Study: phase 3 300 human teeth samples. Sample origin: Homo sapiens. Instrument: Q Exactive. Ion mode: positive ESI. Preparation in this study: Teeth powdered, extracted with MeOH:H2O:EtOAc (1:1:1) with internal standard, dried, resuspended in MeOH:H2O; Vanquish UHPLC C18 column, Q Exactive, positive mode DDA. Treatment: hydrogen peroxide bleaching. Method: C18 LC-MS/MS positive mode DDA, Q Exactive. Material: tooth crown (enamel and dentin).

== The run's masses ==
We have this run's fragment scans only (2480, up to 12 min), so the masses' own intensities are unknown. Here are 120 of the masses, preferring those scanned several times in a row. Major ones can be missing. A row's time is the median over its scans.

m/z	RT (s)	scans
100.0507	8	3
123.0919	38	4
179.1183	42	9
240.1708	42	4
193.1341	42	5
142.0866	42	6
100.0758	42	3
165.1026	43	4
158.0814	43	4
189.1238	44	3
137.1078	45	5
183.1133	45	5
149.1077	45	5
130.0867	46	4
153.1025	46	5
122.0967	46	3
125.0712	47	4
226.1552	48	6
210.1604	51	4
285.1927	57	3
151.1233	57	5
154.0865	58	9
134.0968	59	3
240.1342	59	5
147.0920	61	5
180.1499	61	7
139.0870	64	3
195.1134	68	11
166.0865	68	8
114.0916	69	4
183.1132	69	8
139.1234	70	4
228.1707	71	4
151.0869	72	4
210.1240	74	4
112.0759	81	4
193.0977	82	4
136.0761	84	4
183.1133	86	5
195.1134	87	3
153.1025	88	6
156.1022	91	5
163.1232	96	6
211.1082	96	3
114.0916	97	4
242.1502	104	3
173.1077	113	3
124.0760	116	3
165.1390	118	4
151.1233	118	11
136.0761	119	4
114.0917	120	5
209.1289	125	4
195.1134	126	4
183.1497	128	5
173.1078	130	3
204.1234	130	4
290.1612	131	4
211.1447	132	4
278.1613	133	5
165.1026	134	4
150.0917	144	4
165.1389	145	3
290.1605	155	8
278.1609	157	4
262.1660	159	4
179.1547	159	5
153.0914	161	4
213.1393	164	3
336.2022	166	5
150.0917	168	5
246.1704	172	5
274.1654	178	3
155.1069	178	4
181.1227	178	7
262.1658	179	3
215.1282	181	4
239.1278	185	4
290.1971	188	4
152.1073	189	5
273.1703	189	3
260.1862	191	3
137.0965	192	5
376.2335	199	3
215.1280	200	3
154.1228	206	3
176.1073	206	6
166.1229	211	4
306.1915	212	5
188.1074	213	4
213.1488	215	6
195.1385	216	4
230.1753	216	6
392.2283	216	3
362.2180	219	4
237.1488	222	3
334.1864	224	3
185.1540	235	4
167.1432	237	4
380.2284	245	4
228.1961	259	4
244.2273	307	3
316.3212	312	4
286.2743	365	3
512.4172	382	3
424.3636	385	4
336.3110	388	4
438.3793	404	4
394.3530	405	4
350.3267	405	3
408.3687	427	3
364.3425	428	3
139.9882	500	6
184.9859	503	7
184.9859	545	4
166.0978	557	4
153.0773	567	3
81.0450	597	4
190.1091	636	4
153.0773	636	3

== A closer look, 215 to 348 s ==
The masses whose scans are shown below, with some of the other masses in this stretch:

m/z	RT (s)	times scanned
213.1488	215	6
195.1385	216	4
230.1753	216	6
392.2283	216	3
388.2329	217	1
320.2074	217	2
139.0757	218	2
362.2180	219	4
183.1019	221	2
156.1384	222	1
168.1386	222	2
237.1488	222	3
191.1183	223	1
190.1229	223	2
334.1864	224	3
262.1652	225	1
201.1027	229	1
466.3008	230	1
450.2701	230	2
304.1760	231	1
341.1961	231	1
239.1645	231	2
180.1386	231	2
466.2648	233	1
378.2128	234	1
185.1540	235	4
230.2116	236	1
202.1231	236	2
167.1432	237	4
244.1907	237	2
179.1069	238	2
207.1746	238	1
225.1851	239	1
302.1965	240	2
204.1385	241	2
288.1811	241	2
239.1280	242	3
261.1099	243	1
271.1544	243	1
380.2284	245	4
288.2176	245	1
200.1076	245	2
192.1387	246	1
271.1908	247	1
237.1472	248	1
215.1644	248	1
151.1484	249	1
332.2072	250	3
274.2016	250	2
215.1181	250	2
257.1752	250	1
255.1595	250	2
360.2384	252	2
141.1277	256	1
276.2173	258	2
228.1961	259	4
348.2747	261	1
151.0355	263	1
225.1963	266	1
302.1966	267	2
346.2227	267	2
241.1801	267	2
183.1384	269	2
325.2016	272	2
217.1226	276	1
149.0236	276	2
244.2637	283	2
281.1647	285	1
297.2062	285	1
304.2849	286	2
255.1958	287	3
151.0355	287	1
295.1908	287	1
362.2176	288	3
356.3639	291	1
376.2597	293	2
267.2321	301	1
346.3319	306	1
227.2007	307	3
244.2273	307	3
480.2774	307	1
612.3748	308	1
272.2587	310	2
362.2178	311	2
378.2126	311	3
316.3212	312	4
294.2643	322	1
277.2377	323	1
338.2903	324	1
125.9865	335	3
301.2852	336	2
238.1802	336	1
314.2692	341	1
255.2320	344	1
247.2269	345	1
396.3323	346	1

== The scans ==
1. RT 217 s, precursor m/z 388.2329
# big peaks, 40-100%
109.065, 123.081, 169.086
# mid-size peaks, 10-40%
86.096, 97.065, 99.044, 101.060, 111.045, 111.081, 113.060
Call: Assigned product ions: 169.086 C9H13O3+, 113.060 C6H9O2+, 111.081 C7H11O+, 109.065 C7H9O+, 99.044 C5H7O2+, 97.065 C6H9O+. Best ion formula, uncertain: C19H34NO7+.

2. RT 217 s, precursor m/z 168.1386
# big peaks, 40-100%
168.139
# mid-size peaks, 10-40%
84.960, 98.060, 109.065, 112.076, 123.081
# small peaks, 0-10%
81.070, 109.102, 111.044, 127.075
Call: Mass differences fit C4H8 to 112.076, C3H9N to 109.065. Fragments: 112.076 C6H10NO+, 109.065 C7H9O+, 98.060 C5H8NO+. Ion C10H18NO+, likely [M+H]+ of C10H17NO; structure open.

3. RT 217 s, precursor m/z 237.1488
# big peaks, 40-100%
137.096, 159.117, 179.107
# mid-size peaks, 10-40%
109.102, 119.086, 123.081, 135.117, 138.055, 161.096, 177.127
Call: Mass differences fit C2H4O2 to 177.127. Ranked ion formulas (unconfirmed): C14H21O3+, score 0.63. If C14H21O3+: assigned ions: 179.107 C11H15O2+, 137.096 C9H13O+. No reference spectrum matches.

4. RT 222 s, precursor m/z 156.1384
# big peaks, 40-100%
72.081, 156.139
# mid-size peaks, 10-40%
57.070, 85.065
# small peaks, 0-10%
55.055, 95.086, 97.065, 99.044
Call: Peaks explained: 97.065 C6H9O+, 85.065 C5H9O+, 72.081 C4H10N+, 57.070 C4H9+. Ion C9H18NO+, likely [M+H]+ of C9H17NO; structure open.

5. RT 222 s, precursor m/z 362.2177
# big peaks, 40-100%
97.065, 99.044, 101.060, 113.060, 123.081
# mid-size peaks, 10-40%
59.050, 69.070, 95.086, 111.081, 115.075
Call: Peaks explained: 113.060 C6H9O2+, 111.081 C7H11O+, 101.060 C5H9O2+, 99.044 C5H7O2+, 97.065 C6H9O+, 95.086 C7H11+. Ion C17H32NO7+, likely [M+NH4]+ of C17H28O7; structure open.

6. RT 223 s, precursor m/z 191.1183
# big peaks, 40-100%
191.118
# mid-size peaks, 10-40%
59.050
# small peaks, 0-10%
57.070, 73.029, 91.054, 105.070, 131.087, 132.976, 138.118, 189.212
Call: Fragment formulas: 131.087 C10H11+, 105.070 C8H9+, 91.054 C7H7+, 59.050 C3H7O+, 57.070 C4H9+. Ion C11H15N2O+, likely [M+H]+ of C11H14N2O; structure open.
Candidates for C11H14N2O [M+H]+, with the chance of each:
  2,3-diisocyano-3,5,5-trimethylcyclohexan-1-one, [C-]#[N+]C1C(=O)CC(C)(C)CC1(C)[N+]#[C-]: 0.14
  1-(2-methoxyethyl)-3-methylpyrrolo[2,3-c]pyridine, COCCn1cc(C)c2ccncc21: 0.06
  other: 0.80

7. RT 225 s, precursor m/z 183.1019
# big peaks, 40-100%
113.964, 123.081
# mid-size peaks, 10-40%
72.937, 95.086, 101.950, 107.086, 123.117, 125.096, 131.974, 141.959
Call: Assigned product ions: 125.096 C8H13O+, 107.086 C8H11+, 95.086 C7H11+. Ion C10H15O3+, likely [M+H]+ of C10H14O3; structure open. Much of the strong signal is not assigned to this ion.

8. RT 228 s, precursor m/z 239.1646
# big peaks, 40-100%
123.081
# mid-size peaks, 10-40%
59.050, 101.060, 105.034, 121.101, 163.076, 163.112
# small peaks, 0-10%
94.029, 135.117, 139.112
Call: Fragments: 121.101 C9H13+, 105.034 C7H5O+. Ion C14H23O3+, likely [M+H]+ of C14H22O3; structure open.

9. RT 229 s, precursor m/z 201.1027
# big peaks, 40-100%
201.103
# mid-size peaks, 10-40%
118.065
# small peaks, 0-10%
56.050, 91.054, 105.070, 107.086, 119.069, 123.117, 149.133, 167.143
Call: Assigned product ions: 118.065 C8H8N+, 91.054 C7H7+. Ion C12H13N2O+, likely [M+H]+ of C12H12N2O; structure open.

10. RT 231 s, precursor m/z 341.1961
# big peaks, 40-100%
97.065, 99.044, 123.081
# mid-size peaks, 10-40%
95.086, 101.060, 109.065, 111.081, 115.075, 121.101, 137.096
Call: Small ions: 121.101 C9H13+, 109.065 C7H9O+, 99.044 C5H7O2+, 97.065 C6H9O+, 95.086 C7H11+. No confident formula. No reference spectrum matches.

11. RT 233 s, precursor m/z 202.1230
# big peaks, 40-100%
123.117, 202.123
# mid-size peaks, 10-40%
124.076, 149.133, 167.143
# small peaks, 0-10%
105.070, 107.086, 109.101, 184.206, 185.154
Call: Mass differences fit C6H6 to 124.076. Peaks explained: 124.076 C7H10NO+, 109.101 C8H13+, 107.086 C8H11+, 105.070 C8H9+. Best ion formula, uncertain: C13H16NO+.

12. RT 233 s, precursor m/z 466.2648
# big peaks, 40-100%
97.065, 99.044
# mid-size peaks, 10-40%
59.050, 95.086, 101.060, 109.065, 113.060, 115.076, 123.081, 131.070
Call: Assigned ions: 113.060 C6H9O2+, 101.060 C5H9O2+, 99.044 C5H7O2+, 97.065 C6H9O+. Ion C21H40NO10+, likely [M+NH4]+ of C21H36O10; structure open.

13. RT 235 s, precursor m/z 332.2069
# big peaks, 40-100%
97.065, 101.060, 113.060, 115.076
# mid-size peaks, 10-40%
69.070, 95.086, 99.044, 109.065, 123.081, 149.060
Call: Fragments: 115.076 C6H11O2+, 113.060 C6H9O2+, 97.065 C6H9O+. Ion C16H30NO6+, likely [M+NH4]+ of C16H26O6; structure open.

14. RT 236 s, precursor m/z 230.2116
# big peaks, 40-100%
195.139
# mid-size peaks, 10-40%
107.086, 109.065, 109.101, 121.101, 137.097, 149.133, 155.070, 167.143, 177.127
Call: Fragment formulas: 167.143 C11H19O+, 149.133 C11H17+, 121.101 C9H13+, 109.101 C8H13+, 109.065 C7H9O+, 107.086 C8H11+. Ion C13H28NO2+, likely [M+NH4]+ of C13H24O2; structure open.

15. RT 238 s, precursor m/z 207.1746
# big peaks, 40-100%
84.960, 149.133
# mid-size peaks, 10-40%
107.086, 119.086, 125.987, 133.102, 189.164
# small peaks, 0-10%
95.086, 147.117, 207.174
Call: Fragments: 189.164 C14H21+, 149.133 C11H17+, 119.086 C9H11+. Ion formula C14H23O+; adduct and structure open.
Candidates for C14H22O [M+H]+, with the chance of each:
  alpha-Irone, CC(=O)C=CC1C(C)=CCC(C)C1(C)C: 0.16
  C=C1CCCC2(C)CCC(CC(C)=O)C12: 0.04
  other: 0.80

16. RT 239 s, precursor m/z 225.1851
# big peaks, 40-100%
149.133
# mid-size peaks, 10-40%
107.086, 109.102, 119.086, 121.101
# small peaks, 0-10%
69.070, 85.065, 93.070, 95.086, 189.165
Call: Assigned ions: 149.133 C11H17+, 119.086 C9H11+, 109.102 C8H13+, 107.086 C8H11+. Ion C14H25O2+, likely [M+H]+ of C14H24O2; structure open.

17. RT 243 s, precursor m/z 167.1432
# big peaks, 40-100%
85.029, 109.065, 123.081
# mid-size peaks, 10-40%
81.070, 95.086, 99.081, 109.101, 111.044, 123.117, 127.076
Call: Fragment formulas: 123.117 C9H15+, 109.065 C7H9O+, 95.086 C7H11+, 81.070 C6H9+. Ion C11H19O+, likely [M+H]+ of C11H18O; structure open.
Candidates for C11H18O [M+H]+, with the chance of each:
  2,6,6-Trimethyl-1-cyclohexene-1-acetaldehyde, CC1=C(CC=O)C(C)(C)CCC1: 0.13
  2-(4-methylcyclohex-3-en-1-yl)but-3-en-2-ol, C=CC(C)(O)C1CC=C(C)CC1: 0.09
  other: 0.78

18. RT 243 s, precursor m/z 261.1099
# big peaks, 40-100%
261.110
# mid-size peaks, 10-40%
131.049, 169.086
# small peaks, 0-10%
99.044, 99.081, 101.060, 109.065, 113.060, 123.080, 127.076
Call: Ion C13H18NaO4+, likely [M+Na]+ of C13H18O4; structure open. This scan alone may not settle the call.

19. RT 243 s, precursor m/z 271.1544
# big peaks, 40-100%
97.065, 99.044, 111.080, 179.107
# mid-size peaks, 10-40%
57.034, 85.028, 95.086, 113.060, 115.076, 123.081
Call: Peaks explained: 99.044 C5H7O2+, 97.065 C6H9O+. Ion C14H23O5+, likely [M+H]+ of C14H22O5; structure open.

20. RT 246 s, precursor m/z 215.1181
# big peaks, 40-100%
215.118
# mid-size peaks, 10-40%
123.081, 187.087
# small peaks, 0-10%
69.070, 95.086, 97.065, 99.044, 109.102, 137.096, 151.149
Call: Mass differences fit C2H4 to 187.087. Peaks explained: 187.087 C11H11N2O+, 97.065 C6H9O+, 95.086 C7H11+. Ion C13H15N2O+, likely [M+H]+ of C13H14N2O; structure open.

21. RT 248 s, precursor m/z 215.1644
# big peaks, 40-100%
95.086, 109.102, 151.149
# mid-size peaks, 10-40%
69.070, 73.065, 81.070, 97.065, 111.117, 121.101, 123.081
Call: Fragment formulas: 151.149 C11H19+, 95.086 C7H11+. Ion C12H23O3+, likely [M+H]+ of C12H22O3; structure open.

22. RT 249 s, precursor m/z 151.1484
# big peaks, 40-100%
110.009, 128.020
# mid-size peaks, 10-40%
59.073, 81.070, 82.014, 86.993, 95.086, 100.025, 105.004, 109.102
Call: Mass differences fit C3H6 to 109.102, C4H8 to 95.086. Best ion formula, uncertain: C11H19+. Much of the strong signal is not assigned to this ion.

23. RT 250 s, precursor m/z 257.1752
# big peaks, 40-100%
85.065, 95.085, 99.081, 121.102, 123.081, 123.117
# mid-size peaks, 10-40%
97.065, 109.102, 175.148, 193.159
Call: Mass differences fit CH2O2 + H2O to 193.159. Small ions: 123.117 C9H15+, 121.102 C9H13+, 99.081 C6H11O+, 95.085 C7H11+, 85.065 C5H9O+. Ranked ion formulas (unconfirmed): C14H25O4+, score 0.89. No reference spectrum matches. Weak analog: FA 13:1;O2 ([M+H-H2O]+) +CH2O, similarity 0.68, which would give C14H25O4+.

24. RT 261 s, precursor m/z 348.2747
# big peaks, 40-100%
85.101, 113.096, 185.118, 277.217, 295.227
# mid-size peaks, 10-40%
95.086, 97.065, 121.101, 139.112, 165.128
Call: Tentatively the lipid FA 18:1;O3 (C18H34O5, [M+NH4]+).

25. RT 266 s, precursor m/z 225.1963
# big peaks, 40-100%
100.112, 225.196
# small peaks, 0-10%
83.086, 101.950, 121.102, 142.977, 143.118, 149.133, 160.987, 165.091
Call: Fragments: 143.118 C7H15N2O+, 100.112 C6H14N+. Dicyclohexylurea, O=C(NC1CCCCC1)NC1CCCCC1; C13H24N2O, [M+H]+. No standard was run. Likely class: Organic carbonic acids and derivatives.
Candidates for C13H24N2O [M+H]+, with the chance of each:
  Dicyclohexylurea, O=C(NC1CCCCC1)NC1CCCCC1: 0.92
  other: 0.08

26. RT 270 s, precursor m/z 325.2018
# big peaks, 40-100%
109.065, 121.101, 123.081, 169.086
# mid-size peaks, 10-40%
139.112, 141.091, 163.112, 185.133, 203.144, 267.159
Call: Fragments: 267.159 C15H23O4+, 169.086 C9H13O3+, 163.112 C11H15O+, 139.112 C9H15O+, 121.101 C9H13+, 109.065 C7H9O+. Ion formula C18H29O5+; adduct and structure open.

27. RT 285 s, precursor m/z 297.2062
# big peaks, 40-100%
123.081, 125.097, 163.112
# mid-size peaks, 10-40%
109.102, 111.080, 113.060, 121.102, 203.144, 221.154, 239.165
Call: Assigned ions: 221.154 C14H21O2+, 203.144 C14H19O+, 163.112 C11H15O+, 125.097 C8H13O+, 113.060 C6H9O2+, 109.102 C8H13+. Best ion formula, uncertain: C17H29O4+.

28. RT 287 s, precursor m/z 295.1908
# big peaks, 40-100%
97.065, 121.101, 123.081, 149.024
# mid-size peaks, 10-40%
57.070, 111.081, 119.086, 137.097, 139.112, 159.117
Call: Ion formula C17H27O4+; adduct and structure open.

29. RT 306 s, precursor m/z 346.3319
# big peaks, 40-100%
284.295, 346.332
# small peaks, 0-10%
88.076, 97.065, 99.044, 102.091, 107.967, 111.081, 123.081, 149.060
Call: Assigned product ions: 284.295 C18H38NO+, 111.081 C7H11O+, 102.091 C5H12NO+, 99.044 C5H7O2+, 97.065 C6H9O+, 88.076 C4H10NO+. Best ion formula, uncertain: C20H44NO3+.

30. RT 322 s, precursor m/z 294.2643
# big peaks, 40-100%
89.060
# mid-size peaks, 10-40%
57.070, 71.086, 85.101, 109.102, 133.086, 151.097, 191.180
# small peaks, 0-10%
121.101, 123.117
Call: Fragment formulas: 191.180 C14H23+, 151.097 C6H15O4+, 85.101 C6H13+, 71.086 C5H11+. Ion C15H36NO4+, likely [M+NH4]+ of C15H32O4; structure open. Likely class: Organooxygen compounds.
Candidates for C15H32O4 [M+NH4]+, with the chance of each:
  2-[2-(2-nonoxyethoxy)ethoxy]ethanol, CCCCCCCCCOCCOCCOCCO: 0.52
  2-[2-[2-(7-methyloctoxy)ethoxy]ethoxy]ethanol, CC(C)CCCCCCOCCOCCOCCO: 0.03
  other: 0.45

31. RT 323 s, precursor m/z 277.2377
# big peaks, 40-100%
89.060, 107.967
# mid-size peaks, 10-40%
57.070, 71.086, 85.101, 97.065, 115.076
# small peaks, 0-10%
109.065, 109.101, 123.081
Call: Appears at about the same time as scan 30, and together they fit one molecule, C15H32O4, as [M+NH4]+ there and [M+H]+ here. The ion is then C15H33O4+.

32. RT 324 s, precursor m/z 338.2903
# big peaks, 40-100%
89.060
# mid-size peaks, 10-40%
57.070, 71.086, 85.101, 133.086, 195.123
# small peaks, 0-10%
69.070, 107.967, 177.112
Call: Ion C17H40NO5+, likely [M+NH4]+ of C17H36O5; structure open. Likely class: Organooxygen compounds.
Candidates for C17H36O5 [M+NH4]+, with the chance of each:
  2-[2-[2-(2-nonoxyethoxy)ethoxy]ethoxy]ethanol, CCCCCCCCCOCCOCCOCCOCCO: 0.29
  2-[2-[2-[2-(7-methyloctoxy)ethoxy]ethoxy]ethoxy]ethanol, CC(C)CCCCCCOCCOCCOCCOCCO: 0.18
  2-[2-[2-[2-(6-methyloctoxy)ethoxy]ethoxy]ethoxy]ethanol, CCC(C)CCCCCOCCOCCOCCOCCO: 0.09
  other: 0.44

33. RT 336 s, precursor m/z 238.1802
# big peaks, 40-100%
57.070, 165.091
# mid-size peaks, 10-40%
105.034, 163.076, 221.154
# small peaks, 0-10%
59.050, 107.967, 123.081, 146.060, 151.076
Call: Assigned product ions: 221.154 C14H21O2+, 165.091 C10H13O2+, 105.034 C7H5O+, 57.070 C4H9+. Ion C14H24NO2+, likely [M+NH4]+ of C14H20O2; structure open.
Candidates for C14H20O2 [M+NH4]+, with the chance of each:
  CC(C)(C)C1=CC(=O)C(C(C)(C)C)=CC1=O: 0.06
  2,6-Di-tert-butyl-1,4-benzoquinone, CC(C)(C)C1=CC(=O)C=C(C(C)(C)C)C1=O: 0.06
  other: 0.88

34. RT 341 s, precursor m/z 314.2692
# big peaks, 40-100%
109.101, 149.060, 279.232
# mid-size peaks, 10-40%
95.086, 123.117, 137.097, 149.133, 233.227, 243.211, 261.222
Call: Assigned ions: 279.232 C18H31O2+, 109.101 C8H13+. Ion formula C18H36NO3+; adduct and structure open.

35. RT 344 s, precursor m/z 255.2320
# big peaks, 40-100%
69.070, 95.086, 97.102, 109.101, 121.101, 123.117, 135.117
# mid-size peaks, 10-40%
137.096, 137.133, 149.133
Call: Fragments: 135.117 C10H15+, 123.117 C9H15+, 109.101 C8H13+, 69.070 C5H9+. Ion C16H31O2+, likely [M+H]+ of C16H30O2; structure open.

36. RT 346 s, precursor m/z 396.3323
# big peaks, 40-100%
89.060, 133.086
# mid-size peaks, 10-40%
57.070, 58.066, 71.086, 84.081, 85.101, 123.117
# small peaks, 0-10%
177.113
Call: Assigned product ions: 133.086 C6H13O3+, 89.060 C4H9O2+, 85.101 C6H13+. Ion formula C20H46NO6+; adduct and structure open. Likely class: Organooxygen compounds.

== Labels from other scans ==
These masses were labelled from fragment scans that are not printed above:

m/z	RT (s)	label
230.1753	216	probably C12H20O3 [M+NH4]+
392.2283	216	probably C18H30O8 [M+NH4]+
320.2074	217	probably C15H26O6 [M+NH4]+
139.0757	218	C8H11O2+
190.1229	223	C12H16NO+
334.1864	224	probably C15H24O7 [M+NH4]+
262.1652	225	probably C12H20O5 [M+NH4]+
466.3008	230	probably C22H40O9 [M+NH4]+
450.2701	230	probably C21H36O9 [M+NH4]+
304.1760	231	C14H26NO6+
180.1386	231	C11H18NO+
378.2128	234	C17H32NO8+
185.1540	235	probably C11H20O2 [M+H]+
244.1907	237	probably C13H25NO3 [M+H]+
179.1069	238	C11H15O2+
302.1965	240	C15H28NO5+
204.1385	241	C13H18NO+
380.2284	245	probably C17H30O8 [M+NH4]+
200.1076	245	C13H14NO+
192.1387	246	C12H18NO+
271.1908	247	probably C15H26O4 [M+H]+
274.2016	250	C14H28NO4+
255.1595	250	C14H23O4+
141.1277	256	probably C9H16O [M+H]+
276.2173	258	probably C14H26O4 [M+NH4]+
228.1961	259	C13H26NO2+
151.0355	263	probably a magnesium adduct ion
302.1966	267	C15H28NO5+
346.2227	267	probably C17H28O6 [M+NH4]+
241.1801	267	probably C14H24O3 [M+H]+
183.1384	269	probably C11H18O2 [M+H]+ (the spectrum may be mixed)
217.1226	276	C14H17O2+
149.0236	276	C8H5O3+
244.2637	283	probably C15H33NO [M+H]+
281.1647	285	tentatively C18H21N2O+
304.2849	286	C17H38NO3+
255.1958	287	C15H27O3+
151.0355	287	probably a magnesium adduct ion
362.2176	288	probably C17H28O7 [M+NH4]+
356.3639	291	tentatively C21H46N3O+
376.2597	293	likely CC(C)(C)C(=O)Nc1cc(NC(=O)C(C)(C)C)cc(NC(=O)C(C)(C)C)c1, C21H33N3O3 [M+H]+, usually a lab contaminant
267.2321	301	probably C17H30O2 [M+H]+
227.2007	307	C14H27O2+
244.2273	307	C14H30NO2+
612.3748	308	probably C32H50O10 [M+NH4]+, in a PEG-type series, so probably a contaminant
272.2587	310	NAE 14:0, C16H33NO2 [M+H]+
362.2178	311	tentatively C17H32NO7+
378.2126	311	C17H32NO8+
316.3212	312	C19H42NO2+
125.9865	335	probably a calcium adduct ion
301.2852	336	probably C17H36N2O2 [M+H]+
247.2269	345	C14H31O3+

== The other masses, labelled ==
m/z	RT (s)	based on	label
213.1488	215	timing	probably [M+H]+ of the molecule that gives 230.1753 (C12H20O3)
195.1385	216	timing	probably [M+H-H2O]+ of the molecule that gives 230.1753 (C12H20O3)
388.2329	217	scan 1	tentatively C19H34NO7+
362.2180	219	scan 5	probably C17H28O7 [M+NH4]+
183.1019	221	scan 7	probably C10H14O3 [M+H]+ (the spectrum may be mixed)
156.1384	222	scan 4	probably C9H17NO [M+H]+
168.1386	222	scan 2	probably C10H17NO [M+H]+
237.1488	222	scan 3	not assigned
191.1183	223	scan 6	probably C11H14N2O [M+H]+
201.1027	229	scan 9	probably C12H12N2O [M+H]+
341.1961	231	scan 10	not assigned
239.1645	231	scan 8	probably C14H22O3 [M+H]+
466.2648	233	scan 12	probably C21H36O10 [M+NH4]+
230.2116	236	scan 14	probably C13H24O2 [M+NH4]+
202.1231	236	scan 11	tentatively C13H16NO+
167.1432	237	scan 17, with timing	probably [M+H-H2O]+ of the molecule that gives 185.1540 (C11H20O2)
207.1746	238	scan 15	C14H23O+
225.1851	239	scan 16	probably C14H24O2 [M+H]+
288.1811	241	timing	probably [M+NH4]+ of the molecule that gives 271.1544 (C14H22O5)
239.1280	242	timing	probably [M+H]+ of the molecule that gives 261.1099 (C13H18O4)
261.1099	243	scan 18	probably C13H18O4 [M+Na]+
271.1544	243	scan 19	probably C14H22O5 [M+H]+
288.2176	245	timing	probably [M+NH4]+ of the molecule that gives 271.1908 (C15H26O4)
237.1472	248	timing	probably [M+Na]+ of the molecule that gives 215.1644 (C12H22O3)
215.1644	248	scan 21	probably C12H22O3 [M+H]+
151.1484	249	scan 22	tentatively C11H19+ (the spectrum may be mixed)
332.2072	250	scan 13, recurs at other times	probably C16H26O6 [M+NH4]+ (perhaps background, or a peak's tail)
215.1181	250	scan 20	probably C13H14N2O [M+H]+
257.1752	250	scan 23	not assigned
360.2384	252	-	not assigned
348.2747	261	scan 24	tentatively FA 18:1;O3, C18H34O5 [M+NH4]+
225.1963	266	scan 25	Dicyclohexylurea, C13H24N2O [M+H]+, usually a lab contaminant
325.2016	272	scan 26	C18H29O5+
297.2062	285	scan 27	tentatively C17H29O4+
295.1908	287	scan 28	C17H27O4+
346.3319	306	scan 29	tentatively C20H44NO3+
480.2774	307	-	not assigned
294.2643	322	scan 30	probably C15H32O4 [M+NH4]+
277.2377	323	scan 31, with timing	probably [M+H]+ of the molecule that gives 294.2643 (C15H32O4)
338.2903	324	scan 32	probably C17H36O5 [M+NH4]+
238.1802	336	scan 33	probably C14H20O2 [M+NH4]+
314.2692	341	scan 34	C18H36NO3+
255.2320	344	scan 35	probably C16H30O2 [M+H]+
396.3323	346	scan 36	C20H46NO6+

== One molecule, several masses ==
- At 216 s, 3 masses probably come from one molecule, C12H20O3: 230.1753 [M+NH4]+, 213.1488 [M+H]+ and 195.1385 [M+H-H2O]+.
- At 235 s, 2 masses probably come from one molecule, C11H20O2: 185.1540 [M+H]+ and 167.1432 [M+H-H2O]+.
- At 243 s, 2 masses probably come from one molecule, C13H18O4: 261.1099 [M+Na]+ and 239.1280 [M+H]+.
- At 243 s, 2 masses probably come from one molecule, C14H22O5: 271.1544 [M+H]+ and 288.1811 [M+NH4]+.
- At 247 s, 2 masses probably come from one molecule, C15H26O4: 271.1908 [M+H]+ and 288.2176 [M+NH4]+.
- At 248 s, 2 masses probably come from one molecule, C12H22O3: 215.1644 [M+H]+ and 237.1472 [M+Na]+.
- At 322 s, 2 masses probably come from one molecule, C15H32O4: 294.2643 [M+NH4]+ and 277.2377 [M+H]+.